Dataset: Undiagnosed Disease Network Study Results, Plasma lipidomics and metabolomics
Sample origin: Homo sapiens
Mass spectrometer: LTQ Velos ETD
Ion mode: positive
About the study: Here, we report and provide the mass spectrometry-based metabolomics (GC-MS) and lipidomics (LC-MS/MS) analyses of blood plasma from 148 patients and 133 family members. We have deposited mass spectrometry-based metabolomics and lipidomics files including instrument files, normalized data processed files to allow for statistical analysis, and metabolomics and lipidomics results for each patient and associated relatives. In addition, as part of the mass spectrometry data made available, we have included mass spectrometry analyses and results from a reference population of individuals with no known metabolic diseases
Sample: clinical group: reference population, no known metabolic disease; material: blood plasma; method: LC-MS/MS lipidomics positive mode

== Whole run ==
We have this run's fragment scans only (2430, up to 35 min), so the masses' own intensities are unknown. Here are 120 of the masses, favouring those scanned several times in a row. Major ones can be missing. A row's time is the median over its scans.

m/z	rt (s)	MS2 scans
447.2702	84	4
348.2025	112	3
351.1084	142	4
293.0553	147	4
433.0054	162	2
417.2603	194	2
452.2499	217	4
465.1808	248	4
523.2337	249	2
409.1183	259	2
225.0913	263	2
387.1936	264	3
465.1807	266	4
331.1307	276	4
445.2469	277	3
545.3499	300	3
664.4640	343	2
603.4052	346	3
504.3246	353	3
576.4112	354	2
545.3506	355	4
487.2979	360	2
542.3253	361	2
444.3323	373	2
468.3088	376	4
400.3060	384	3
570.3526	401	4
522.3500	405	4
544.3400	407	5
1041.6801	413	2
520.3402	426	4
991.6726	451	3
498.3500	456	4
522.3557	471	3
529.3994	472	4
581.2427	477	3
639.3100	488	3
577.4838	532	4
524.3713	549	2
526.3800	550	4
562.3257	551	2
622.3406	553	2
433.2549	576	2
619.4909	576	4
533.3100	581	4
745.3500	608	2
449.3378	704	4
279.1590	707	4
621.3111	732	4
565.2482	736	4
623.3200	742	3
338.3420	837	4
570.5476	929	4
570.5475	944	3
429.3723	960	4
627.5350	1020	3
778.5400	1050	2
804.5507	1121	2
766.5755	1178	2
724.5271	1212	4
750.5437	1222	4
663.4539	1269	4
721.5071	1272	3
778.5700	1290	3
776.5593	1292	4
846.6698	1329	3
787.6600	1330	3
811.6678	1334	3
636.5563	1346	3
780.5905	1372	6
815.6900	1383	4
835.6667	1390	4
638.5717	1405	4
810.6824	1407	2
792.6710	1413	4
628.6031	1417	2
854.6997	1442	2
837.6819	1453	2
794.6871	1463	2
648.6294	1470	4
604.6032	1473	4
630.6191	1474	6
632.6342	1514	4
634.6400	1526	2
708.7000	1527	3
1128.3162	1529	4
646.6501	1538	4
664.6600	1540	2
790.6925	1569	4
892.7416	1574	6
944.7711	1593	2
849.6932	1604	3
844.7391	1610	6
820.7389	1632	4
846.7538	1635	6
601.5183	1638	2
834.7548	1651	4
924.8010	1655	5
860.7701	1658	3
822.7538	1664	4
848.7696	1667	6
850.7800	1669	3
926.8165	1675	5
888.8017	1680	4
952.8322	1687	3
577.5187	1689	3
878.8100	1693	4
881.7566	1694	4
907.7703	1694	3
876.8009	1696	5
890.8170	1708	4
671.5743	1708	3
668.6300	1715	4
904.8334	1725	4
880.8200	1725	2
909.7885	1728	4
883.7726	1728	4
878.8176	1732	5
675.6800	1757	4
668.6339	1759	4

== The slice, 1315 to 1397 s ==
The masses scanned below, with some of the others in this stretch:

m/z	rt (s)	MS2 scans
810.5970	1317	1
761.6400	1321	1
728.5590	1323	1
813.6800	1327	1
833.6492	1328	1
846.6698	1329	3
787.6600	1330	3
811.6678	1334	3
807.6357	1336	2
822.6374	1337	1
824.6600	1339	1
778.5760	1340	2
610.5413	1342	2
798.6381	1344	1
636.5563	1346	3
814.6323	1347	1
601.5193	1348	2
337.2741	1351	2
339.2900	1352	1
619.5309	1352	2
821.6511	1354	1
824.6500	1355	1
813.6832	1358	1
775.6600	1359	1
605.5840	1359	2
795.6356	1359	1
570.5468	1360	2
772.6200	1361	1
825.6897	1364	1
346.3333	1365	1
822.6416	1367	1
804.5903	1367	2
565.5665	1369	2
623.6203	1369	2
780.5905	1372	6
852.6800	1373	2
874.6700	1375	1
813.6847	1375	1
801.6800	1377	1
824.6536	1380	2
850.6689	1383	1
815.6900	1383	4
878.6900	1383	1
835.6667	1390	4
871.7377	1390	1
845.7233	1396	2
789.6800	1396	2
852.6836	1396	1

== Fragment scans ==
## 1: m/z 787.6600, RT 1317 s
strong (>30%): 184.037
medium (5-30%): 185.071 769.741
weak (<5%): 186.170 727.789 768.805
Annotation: A weak lead: SM 40:2;O2, C45H89N2O6P, [M+H]+. The selected precursor is its M+2 isotope peak.

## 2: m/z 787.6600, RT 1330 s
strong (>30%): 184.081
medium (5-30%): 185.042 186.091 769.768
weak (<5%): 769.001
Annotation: Tentative composition C45H90N2O6P+. The selected precursor is its M+2 isotope peak.

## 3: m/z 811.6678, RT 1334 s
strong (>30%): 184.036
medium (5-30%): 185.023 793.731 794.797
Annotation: Composition C47H92N2O6P+; not identified further. This scan alone may not settle the call.

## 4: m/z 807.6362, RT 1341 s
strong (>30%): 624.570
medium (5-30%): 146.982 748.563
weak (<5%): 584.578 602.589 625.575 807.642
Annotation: A weak lead: SM 40:2;O2, C45H89N2O6P, [M+Na]+.

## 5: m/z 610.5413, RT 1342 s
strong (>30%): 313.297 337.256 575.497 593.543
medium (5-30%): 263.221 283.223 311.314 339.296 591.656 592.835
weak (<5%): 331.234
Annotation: Composition C37H72NO5+; not identified further.

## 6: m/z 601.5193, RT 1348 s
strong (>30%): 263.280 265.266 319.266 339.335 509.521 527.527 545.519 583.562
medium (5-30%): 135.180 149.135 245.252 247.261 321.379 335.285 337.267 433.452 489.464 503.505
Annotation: Tentative composition C39H69O4+. This scan alone may not settle the call.

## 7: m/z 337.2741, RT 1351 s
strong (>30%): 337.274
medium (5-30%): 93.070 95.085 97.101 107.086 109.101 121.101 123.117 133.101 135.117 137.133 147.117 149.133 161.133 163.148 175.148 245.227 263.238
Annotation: A weak lead: MG 18:2, C21H38O4, [M+H-H2O]+.

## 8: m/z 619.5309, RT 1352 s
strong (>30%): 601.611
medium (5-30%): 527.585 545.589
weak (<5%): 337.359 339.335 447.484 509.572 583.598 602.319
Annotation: Likely inorganic or metal-containing ion.

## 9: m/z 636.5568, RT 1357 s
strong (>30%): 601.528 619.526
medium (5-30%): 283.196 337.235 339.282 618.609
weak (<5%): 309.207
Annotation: Tentative composition C39H74NO5+. This scan alone may not settle the call.

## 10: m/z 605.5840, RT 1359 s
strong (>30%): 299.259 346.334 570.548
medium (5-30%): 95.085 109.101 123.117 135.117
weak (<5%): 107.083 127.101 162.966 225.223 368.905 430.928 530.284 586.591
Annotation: Losses from the precursor: H2O + NH3 to 570.548. By mass alone: 135.117 C10H15+, 123.117 C9H15+, 109.101 C8H13+, 95.085 C7H11+.

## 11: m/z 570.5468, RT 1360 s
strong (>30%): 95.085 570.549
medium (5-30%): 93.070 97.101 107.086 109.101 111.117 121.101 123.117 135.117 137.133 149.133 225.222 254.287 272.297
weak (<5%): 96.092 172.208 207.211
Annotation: Tentative composition C35H72NO4+. This scan alone may not settle the call.

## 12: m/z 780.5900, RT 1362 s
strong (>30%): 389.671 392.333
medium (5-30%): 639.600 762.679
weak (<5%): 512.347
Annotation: Tentative composition C45H83NO7P+. Class: Glycerophospholipids.

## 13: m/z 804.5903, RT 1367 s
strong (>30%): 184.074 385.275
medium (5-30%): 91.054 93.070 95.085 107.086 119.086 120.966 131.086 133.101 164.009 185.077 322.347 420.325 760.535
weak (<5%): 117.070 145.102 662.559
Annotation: Composition C47H83NO7P+; not identified further. Class: Glycerophospholipids.

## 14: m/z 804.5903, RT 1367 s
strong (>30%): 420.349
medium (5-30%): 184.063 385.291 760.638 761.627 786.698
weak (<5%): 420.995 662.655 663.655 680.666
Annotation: Composition C47H83NO7P+; not identified further. This scan alone may not settle the call.

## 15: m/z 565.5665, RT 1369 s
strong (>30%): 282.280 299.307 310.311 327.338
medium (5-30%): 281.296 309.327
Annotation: [M+H]+ of C36H72N2O2; probably N-[2-(hexadecanoylamino)ethyl]octadecanamide, CCCCCCCCCCCCCCCCCC(=O)NCCNC(=O)CCCCCCCCCCCCCCC or a near isomer.

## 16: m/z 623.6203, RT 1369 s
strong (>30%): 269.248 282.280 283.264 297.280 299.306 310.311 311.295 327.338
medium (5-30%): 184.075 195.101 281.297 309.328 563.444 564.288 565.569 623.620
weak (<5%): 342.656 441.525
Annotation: Likely inorganic or metal-containing ion. This scan alone may not settle the call.

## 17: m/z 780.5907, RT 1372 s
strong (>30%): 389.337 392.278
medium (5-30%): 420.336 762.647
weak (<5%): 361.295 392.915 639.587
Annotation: Tentative composition C45H83NO7P+. This scan alone may not settle the call.

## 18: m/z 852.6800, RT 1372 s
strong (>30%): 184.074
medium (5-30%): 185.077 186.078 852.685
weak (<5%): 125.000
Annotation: ether phosphatidylcholine; PC O-42:4; C50H94NO7P; [M+H]+.

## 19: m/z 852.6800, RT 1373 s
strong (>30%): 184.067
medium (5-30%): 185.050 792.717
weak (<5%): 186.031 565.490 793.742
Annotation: Tentative composition C50H95NO7P+. This scan alone may not settle the call.

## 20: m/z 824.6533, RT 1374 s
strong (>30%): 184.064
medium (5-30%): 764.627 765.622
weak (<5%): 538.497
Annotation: Likely formula C48H92NO8P ([M+H-H2O]+, ion C48H91NO7P+).

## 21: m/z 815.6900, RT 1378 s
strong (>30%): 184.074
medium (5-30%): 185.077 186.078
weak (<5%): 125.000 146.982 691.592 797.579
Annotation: Probably SM 42:2;O2, C47H93N2O6P, as [M+H]+. The selected precursor is its M+2 isotope peak.

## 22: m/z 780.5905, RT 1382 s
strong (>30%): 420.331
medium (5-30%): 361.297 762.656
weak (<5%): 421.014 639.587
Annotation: Tentative composition C45H83NO7P+.

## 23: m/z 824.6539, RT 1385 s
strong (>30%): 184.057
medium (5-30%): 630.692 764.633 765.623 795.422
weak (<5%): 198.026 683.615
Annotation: Tentative composition C48H91NO7P+. This scan alone may not settle the call.

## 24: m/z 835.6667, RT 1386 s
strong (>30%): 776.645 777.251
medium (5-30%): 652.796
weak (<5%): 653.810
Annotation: Composition C47H93N2NaO6P+; not identified further. This scan alone may not settle the call. Much of the strong signal is not assigned to this ion.

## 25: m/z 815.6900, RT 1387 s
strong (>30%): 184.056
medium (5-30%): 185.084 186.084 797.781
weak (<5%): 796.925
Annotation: Tentative composition C47H94N2O6P+. The selected precursor is its M+2 isotope peak.

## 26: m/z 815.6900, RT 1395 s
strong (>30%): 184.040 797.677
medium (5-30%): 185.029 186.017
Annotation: Tentative composition C47H94N2O6P+. The selected precursor is its M+2 isotope peak.

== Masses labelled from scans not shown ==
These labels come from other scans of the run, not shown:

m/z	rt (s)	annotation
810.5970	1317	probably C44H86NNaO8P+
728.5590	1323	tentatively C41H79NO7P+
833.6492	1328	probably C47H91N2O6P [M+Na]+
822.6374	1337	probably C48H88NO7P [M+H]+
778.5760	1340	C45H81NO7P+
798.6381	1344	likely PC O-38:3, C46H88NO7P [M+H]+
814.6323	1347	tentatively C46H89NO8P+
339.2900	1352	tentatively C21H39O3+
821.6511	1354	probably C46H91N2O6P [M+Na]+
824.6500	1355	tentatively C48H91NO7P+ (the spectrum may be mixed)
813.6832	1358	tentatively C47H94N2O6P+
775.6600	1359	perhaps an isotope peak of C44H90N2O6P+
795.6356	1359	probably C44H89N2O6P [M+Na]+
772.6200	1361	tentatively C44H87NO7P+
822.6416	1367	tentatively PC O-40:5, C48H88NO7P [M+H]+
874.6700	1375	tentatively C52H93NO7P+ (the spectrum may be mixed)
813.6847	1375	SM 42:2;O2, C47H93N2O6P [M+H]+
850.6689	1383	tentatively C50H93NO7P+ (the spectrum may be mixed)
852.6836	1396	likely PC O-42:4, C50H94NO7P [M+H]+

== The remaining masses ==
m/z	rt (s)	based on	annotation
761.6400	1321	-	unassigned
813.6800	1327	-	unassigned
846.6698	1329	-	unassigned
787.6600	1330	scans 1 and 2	perhaps an isotope peak of C45H90N2O6P+
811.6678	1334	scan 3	probably C47H92N2O6P+
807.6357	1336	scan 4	tentatively SM 40:2;O2, C45H89N2O6P [M+Na]+
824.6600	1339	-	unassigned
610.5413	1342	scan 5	probably C37H72NO5+
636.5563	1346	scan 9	tentatively C39H74NO5+
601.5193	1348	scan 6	tentatively C39H69O4+
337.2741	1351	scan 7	tentatively MG 18:2, C21H38O4 [M+H-H2O]+
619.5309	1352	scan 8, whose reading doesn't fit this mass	unassigned
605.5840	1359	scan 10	unassigned
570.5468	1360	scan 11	tentatively C35H72NO4+
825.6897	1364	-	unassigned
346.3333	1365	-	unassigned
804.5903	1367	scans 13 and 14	C47H83NO7P+
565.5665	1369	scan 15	likely N-[2-(hexadecanoylamino)ethyl]octadecanamide or an isomer, C36H72N2O2 [M+H]+, usually a lab contaminant
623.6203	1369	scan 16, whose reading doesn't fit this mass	unassigned
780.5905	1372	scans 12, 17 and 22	tentatively C45H83NO7P+
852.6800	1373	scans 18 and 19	PC O-42:4, C50H94NO7P [M+H]+
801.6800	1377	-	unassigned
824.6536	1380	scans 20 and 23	probably C48H92NO8P [M+H-H2O]+
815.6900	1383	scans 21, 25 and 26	perhaps an isotope peak of C47H94N2O6P+
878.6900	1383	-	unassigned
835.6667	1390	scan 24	probably C47H93N2NaO6P+ (the spectrum may be mixed)
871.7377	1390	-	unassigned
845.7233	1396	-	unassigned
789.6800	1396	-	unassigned